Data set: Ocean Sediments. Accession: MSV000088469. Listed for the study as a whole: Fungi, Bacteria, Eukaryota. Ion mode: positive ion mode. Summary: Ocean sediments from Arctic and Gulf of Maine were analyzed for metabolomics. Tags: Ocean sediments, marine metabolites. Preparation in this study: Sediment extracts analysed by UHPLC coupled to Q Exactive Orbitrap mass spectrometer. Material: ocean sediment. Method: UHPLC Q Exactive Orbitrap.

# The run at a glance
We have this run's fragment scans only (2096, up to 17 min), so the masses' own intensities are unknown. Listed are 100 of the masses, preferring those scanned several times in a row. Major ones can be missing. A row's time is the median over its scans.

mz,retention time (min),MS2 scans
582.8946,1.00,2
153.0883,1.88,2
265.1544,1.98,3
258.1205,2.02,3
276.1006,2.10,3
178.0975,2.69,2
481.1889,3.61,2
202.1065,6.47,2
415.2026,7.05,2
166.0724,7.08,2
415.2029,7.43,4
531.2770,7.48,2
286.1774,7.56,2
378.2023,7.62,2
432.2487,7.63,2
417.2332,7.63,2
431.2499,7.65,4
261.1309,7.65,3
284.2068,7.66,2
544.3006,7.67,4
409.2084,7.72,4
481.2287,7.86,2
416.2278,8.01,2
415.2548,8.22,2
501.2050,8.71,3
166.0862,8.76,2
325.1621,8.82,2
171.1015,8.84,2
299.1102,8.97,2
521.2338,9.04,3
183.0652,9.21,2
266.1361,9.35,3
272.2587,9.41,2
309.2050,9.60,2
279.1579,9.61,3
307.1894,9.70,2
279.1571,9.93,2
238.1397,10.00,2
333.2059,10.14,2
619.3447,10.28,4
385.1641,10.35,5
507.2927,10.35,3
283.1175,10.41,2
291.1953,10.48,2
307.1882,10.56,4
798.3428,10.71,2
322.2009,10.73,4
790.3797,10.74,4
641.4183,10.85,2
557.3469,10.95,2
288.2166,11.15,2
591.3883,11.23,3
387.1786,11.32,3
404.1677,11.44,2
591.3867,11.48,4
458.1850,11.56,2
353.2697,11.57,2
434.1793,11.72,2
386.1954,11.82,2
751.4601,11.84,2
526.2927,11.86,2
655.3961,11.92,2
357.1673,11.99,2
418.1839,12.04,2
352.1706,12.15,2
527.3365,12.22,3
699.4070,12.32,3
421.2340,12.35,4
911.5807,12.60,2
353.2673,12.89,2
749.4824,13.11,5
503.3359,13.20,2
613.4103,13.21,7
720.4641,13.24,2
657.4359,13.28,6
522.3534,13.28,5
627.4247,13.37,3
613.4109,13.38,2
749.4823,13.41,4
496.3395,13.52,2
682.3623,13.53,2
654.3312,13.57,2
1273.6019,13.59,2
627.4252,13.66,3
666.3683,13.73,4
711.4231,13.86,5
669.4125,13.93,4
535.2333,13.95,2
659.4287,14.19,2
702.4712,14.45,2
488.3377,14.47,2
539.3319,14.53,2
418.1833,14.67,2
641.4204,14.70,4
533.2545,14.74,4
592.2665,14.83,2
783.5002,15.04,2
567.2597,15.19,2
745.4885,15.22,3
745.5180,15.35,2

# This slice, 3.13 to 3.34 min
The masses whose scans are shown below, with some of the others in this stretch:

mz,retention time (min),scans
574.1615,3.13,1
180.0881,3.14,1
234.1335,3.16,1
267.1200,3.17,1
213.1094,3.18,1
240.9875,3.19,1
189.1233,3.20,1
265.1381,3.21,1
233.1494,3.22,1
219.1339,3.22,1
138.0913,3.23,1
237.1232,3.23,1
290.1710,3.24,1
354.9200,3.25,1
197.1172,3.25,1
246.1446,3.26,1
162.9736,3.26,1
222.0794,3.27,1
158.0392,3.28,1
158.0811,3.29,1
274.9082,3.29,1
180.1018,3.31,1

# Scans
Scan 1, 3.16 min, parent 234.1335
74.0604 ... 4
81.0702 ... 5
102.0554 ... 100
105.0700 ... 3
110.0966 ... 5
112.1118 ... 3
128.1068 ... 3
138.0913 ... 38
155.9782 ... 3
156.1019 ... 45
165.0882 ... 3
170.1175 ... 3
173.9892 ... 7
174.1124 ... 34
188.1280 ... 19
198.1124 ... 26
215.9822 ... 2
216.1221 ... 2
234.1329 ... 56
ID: Likely formula C10H19NO5 ([M+H]+, ion C10H20NO5+). Class: Carboxylic acids and derivatives.
Possible structures for C10H19NO5 [M+H]+ (probability):
CC(C)CC(NC(C(=O)O)C(C)O)C(=O)O 0.13
something else 0.87
Fragment ions:
74.0604 C3H8NO+ loss of C7H12O4
81.0702 C6H9+ loss of C4H11NO5
102.0554 C4H8NO2+ loss of C6H12O3
110.0966 C7H12N+ loss of C3H8O5
138.0913 C8H12NO+
156.1019 C8H14NO2+ loss of C2H6O3
174.1124 C8H16NO3+ loss of C2H4O2
188.1280 C9H18NO3+ loss of CH2O2
198.1124 C10H16NO3+ loss of 2 H2O
234.1329 precursor

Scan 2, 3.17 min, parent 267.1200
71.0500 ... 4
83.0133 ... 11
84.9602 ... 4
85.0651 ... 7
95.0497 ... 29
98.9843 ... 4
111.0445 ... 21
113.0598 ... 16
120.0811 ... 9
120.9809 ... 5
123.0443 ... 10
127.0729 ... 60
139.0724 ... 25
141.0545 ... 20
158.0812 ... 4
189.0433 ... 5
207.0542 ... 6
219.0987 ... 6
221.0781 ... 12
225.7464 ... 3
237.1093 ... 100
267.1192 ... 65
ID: Mass differences fit CH2O to 237.1093, C2H6O to 221.0781. Fragments with one fitting formula: 141.0545 C7H9O3+, 120.0811 C8H10N+, 113.0598 C6H9O2+, 111.0445 C6H7O2+, 95.0497 C6H7O+, 85.0651 C5H9O+, 83.0133 C4H3O2+.

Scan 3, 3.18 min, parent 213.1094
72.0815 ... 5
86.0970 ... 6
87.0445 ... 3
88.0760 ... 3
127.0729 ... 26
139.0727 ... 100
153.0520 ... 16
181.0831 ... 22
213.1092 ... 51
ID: Likely formula C7H12N6O2 ([M+H]+, ion C7H13N6O2+).
Possible structures for C7H12N6O2 [M+H]+ (probability):
COC(=O)CCNc1nc(N)nc(N)n1 (in silico) 0.14
COCCC(=O)Nc1nc(N)nc(N)n1 (in silico) 0.03
something else 0.83
Fragment ions:
72.0815 C4H10N+ loss of C3H3N5O2
181.0831 C6H9N6O+ loss of CH4O
213.1092 precursor

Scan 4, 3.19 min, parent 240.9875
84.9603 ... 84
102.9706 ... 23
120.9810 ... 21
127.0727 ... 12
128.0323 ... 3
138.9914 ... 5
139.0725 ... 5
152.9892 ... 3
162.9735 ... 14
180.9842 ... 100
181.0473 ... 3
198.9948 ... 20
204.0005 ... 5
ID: Likely inorganic or metal-containing ion.

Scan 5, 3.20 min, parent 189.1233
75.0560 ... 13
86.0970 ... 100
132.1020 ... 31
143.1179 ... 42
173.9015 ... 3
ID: Likely formula C8H16N2O3 ([M+H]+, ion C8H17N2O3+). Class: Carboxylic acids and derivatives.
Possible structures for C8H16N2O3 [M+H]+ (probability):
Gly-Ile, CCC(C)C(NC(=O)CN)C(=O)O 0.16
Gly-Leu, CC(C)CC(NC(=O)CN)C(=O)O 0.12
something else 0.72
Fragment ions:
75.0560 C2H7N2O+ loss of C6H10O2
86.0970 C5H12N+ loss of C3H5NO3
132.1020 C6H14NO2+ loss of C2H3NO
143.1179 C7H15N2O+ loss of CH2O2

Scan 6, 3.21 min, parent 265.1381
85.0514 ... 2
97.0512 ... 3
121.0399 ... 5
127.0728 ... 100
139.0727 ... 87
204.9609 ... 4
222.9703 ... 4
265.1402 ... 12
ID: [M+H]+ of C7H12N12; a weak lead is Nc1nc(N)nc(NCNc2nc(N)nc(N)n2)n1 or something close to it.
Possible structures for C7H12N12 [M+H]+ (probability):
Nc1nc(N)nc(NCNc2nc(N)nc(N)n2)n1 0.42
something else 0.58

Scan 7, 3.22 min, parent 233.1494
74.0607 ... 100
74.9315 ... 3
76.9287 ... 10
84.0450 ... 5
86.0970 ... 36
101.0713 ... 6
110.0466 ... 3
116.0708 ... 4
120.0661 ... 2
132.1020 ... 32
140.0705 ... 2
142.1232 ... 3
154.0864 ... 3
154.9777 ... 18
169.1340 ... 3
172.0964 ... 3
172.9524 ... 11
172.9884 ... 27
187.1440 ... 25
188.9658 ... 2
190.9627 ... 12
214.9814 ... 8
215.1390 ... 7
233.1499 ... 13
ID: Likely formula C10H20N2O4 ([M+H]+, ion C10H21N2O4+). Class: Carboxylic acids and derivatives.
Fragment ions:
74.0607 C3H8NO+ loss of C7H13NO3
84.0450 C4H6NO+ loss of C6H15NO3
86.0970 C5H12N+ loss of C5H9NO4
101.0713 C4H9N2O+ loss of C6H12O3
116.0708 C5H10NO2+ loss of C5H11NO2
132.1020 C6H14NO2+ loss of C4H7NO2
187.1440 C9H19N2O2+ loss of CH2O2
215.1390 C10H19N2O3+ loss of H2O
233.1499 precursor

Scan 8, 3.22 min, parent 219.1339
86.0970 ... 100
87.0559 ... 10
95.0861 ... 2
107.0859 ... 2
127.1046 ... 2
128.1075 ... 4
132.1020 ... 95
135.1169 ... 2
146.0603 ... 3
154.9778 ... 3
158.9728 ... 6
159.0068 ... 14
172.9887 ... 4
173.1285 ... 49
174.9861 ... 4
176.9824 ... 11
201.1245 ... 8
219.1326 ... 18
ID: Likely formula C9H18N2O4 ([M+H]+, ion C9H19N2O4+). Class: Carboxylic acids and derivatives.
Fragment ions:
86.0970 C5H12N+ loss of C4H7NO4
87.0559 C3H7N2O+ loss of C6H12O3
132.1020 C6H14NO2+ loss of C3H5NO2
173.1285 C8H17N2O2+ loss of CH2O2
201.1245 C9H17N2O3+ loss of H2O
219.1326 precursor

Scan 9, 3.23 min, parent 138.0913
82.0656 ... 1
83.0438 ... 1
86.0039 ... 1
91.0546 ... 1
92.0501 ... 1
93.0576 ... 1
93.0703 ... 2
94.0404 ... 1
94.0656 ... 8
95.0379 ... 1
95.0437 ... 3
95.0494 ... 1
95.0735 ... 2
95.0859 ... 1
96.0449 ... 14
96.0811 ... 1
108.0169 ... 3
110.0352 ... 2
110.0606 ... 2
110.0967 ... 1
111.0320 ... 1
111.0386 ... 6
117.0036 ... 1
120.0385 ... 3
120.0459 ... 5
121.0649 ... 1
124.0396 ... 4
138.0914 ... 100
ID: Likely formula C8H11NO ([M+H]+, ion C8H12NO+).
Fragment ions:
82.0656 C5H8N+ loss of C3H4O
91.0546 C7H7+ loss of CH5NO
92.0501 C6H6N+ loss of C2H6O
93.0703 C7H9+ loss of CH3NO
94.0656 C6H8N+ loss of C2H4O
95.0494 C6H7O+ loss of C2H5N
95.0859 C7H11+ loss of HNCO
96.0449 C5H6NO+ loss of C3H6
96.0811 C6H10N+ loss of C2H2O
110.0606 C6H8NO+ loss of C2H4
110.0967 C7H12N+ loss of CO
121.0649 C8H9O+ loss of NH3
138.0914 precursor

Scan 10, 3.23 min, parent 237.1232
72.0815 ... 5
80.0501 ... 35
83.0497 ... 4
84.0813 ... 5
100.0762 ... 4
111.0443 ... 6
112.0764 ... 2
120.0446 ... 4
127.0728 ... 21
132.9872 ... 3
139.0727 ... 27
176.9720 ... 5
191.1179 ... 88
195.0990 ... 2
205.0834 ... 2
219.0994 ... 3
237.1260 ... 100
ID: Mass differences fit CH2O2 to 191.1179. Fragments with one fitting formula: 111.0443 C6H7O2+, 84.0813 C5H10N+, 80.0501 C5H6N+.

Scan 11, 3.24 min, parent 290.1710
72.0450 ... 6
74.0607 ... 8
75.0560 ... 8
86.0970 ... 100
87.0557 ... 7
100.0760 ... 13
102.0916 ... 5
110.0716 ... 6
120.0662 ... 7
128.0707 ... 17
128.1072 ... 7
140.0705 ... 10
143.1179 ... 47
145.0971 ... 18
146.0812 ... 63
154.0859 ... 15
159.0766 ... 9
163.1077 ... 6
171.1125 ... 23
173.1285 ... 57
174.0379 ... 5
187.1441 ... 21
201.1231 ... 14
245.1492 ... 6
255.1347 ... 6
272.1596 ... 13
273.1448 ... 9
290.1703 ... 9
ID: Likely formula C12H23N3O5 ([M+H]+, ion C12H24N3O5+).
Fragment ions:
72.0450 C3H6NO+
74.0607 C3H8NO+
75.0560 C2H7N2O+
86.0970 C5H12N+
87.0557 C3H7N2O+
100.0760 C5H10NO+ loss of C7H14N2O4
102.0916 C5H12NO+ loss of C7H12N2O4
110.0716 C5H8N3+ loss of C7H16O5
120.0662 C4H10NO3+ loss of C8H14N2O2
128.0707 C6H10NO2+ loss of C6H14N2O3
128.1072 C7H14NO+ loss of C5H10N2O4
140.0705 C7H10NO2+ loss of C5H14N2O3
143.1179 C7H15N2O+ loss of C5H9NO4
145.0971 C6H13N2O2+ loss of C6H11NO3
146.0812 C6H12NO3+ loss of C6H12N2O2
154.0859 C8H12NO2+ loss of C4H12N2O3
159.0766 C6H11N2O3+ loss of C6H13NO2
163.1077 C6H15N2O3+ loss of C6H9NO2
171.1125 C8H15N2O2+ loss of C4H9NO3
173.1285 C8H17N2O2+ loss of C4H7NO3
187.1441 C9H19N2O2+ loss of C3H5NO3
201.1231 C9H17N2O3+ loss of C3H7NO2
245.1492 C11H21N2O4+ loss of CH3NO
255.1347 C12H19N2O4+ loss of H2O + NH3
273.1448 C12H21N2O5+ loss of NH3
290.1703 precursor

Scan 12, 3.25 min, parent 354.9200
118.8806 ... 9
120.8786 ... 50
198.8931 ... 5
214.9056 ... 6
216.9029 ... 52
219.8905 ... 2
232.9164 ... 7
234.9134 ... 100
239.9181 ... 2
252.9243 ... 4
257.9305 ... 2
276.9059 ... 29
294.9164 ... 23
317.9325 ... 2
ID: Likely inorganic or metal-containing ion.

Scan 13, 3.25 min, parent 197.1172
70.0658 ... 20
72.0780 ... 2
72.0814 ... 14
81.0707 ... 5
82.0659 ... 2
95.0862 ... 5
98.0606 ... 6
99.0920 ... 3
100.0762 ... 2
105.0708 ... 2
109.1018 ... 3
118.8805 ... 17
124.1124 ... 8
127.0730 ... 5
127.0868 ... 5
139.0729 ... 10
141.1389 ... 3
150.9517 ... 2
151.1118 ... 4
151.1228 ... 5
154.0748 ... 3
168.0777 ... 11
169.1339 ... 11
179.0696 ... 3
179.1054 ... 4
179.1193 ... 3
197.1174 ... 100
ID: Mass differences fit CH2O2 to 151.1118. Fragments with one fitting formula: 151.1228 C9H15N2+, 151.1118 C10H15O+, 127.0868 C6H11N2O+, 124.1124 C8H14N+, 109.1018 C8H13+, 95.0862 C7H11+, 72.0814 C4H10N+.

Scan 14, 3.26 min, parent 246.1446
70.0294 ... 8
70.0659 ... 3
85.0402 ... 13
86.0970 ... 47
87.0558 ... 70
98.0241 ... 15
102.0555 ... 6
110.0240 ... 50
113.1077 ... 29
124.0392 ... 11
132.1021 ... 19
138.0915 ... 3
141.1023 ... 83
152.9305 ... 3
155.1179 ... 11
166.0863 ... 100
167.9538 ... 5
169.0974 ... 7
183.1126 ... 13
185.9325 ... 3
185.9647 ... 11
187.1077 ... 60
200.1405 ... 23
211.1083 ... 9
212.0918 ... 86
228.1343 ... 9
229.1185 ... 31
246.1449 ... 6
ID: Likely formula C10H19N3O4 ([M+H]+, ion C10H20N3O4+). Class: Carboxylic acids and derivatives.
Possible structures for C10H19N3O4 [M+H]+ (probability):
Asparaginyl-Isoleucine, CCC(C)C(NC(=O)C(N)CC(N)=O)C(=O)O 0.18
Asn-Leu, CC(C)CC(NC(=O)C(N)CC(N)=O)C(=O)O 0.04
something else 0.78
Fragment ions:
70.0294 C3H4NO+ loss of C7H16N2O3
85.0402 C3H5N2O+ loss of C7H15NO3
86.0970 C5H12N+ loss of C5H8N2O4
87.0558 C3H7N2O+ loss of C7H13NO3
98.0241 C4H4NO2+ loss of C6H16N2O2
102.0555 C4H8NO2+ loss of C6H12N2O2
110.0240 C5H4NO2+
113.1077 C6H13N2+ loss of C4H7NO4
124.0392 C6H6NO2+
132.1021 C6H14NO2+ loss of C4H6N2O2
141.1023 C7H13N2O+ loss of C3H7NO3
155.1179 C8H15N2O+ loss of C2H5NO3
166.0863 C9H12NO2+
169.0974 C8H13N2O2+ loss of C2H7NO2
183.1126 C9H15N2O2+ loss of CH5NO2
187.1077 C8H15N2O3+ loss of C2H5NO
200.1405 C9H18N3O2+ loss of CH2O2
211.1083 C10H15N2O3+ loss of H2O + NH3
228.1343 C10H18N3O3+ loss of H2O
229.1185 C10H17N2O4+ loss of NH3
246.1449 precursor

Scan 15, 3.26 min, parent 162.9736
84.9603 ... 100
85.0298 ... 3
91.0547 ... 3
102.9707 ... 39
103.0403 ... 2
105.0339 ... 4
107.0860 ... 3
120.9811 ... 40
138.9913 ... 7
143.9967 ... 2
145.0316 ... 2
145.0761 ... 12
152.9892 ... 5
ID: Reads as calcium adduct ion (CaC3H7O3S+).

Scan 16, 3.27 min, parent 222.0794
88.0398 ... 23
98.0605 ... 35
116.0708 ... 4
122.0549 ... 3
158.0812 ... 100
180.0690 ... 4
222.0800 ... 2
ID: Likely formula C8H15NO4S ([M+H]+, ion C8H16NO4S+). Class: Carboxylic acids and derivatives.
Fragment ions:
88.0398 C3H6NO2+ loss of C5H10O2S
98.0605 C5H8NO+ loss of C3H8O3S
158.0812 C7H12NO3+ loss of CH4OS
180.0690 C6H14NO3S+ loss of C2H2O
222.0800 precursor

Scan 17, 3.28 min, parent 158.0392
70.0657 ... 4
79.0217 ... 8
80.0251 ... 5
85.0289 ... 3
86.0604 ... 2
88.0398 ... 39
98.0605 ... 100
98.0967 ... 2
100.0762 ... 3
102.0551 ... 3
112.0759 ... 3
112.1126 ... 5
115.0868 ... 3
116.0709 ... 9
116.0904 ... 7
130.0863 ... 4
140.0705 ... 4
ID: Fragments with one fitting formula: 98.0605 C5H8NO+.

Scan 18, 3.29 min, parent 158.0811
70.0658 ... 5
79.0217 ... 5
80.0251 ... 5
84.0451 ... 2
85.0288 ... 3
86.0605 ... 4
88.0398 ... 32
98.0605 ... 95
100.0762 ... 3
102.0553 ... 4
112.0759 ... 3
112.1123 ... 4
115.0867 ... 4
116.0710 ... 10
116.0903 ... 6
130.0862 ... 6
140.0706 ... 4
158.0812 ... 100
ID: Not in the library, but it fragments like N-acetyl-dl-glutamic acid (CC(=O)NC(CCC(=O)O)C(=O)O) offset by -31.9898 = -O2. That gives C7H11NO3 ([M+H]+). The scaffold is a hypothesis.
Fragment ions:
70.0658 C4H8N+ loss of C3H4O3
84.0451 C4H6NO+ loss of C3H6O2
86.0605 C4H8NO+ loss of C3H4O2
88.0398 C3H6NO2+ loss of C4H6O
98.0605 C5H8NO+ loss of C2H4O2
102.0553 C4H8NO2+ loss of C3H4O
112.0759 C6H10NO+ loss of CH2O2
116.0710 C5H10NO2+ loss of C2H2O
130.0862 C6H12NO2+ loss of CO
140.0706 C7H10NO2+ loss of H2O
158.0812 precursor

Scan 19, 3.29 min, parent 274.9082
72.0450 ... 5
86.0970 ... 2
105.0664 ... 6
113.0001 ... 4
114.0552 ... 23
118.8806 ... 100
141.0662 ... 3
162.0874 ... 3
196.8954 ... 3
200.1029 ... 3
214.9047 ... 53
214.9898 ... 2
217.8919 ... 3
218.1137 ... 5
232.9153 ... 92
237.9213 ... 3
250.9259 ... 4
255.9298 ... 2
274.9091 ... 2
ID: Likely inorganic or metal-containing ion.

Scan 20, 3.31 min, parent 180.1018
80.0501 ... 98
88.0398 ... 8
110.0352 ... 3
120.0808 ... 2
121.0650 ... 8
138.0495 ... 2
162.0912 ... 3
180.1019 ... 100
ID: Ion formula C10H14NO2+; adduct and structure open.
Possible structures (probability):
carboxybutylpyridinium, O=C(O)CCCC[n+]1ccccc1 as [M]+ 0.07
Sulcatin, Cc1cc[n+](C)cc1CCC(=O)[O-] as [M+H]+ 0.06
something else 0.87
Fragment ions:
80.0501 C5H6N+ loss of C5H8O2
88.0398 C3H6NO2+ loss of C7H8
121.0650 C8H9O+ loss of C2H5NO
180.1019 precursor

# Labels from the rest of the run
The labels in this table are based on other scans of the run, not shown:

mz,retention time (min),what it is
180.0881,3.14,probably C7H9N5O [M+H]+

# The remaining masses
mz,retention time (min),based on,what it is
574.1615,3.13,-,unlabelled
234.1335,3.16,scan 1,probably C10H19NO5 [M+H]+
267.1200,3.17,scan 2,unlabelled
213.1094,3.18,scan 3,probably C7H12N6O2 [M+H]+
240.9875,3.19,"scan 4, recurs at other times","probably an inorganic or metal-containing ion (perhaps background, or a peak's tail)"
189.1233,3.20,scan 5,probably C8H16N2O3 [M+H]+
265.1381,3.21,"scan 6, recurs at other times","tentatively Nc1nc(N)nc(NCNc2nc(N)nc(N)n2)n1 or an isomer, C7H12N12 [M+H]+, usually a lab contaminant (perhaps background, or a peak's tail)"
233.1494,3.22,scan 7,probably C10H20N2O4 [M+H]+
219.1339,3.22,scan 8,probably C9H18N2O4 [M+H]+
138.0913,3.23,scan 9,probably C8H11NO [M+H]+
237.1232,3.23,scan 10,unlabelled
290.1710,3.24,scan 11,probably C12H23N3O5 [M+H]+
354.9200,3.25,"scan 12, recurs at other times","probably an inorganic or metal-containing ion (perhaps background, or a peak's tail)"
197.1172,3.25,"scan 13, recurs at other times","unlabelled (perhaps background, or a peak's tail)"
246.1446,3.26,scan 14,probably C10H19N3O4 [M+H]+
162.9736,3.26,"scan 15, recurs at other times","probably a calcium adduct ion (perhaps background, or a peak's tail)"
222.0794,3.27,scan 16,probably C8H15NO4S [M+H]+
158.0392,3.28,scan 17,unlabelled
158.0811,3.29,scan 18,probably C7H11NO3 [M+H]+
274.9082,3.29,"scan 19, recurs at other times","probably an inorganic or metal-containing ion (perhaps background, or a peak's tail)"
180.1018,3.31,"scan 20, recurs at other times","C10H14NO2+ (perhaps background, or a peak's tail)"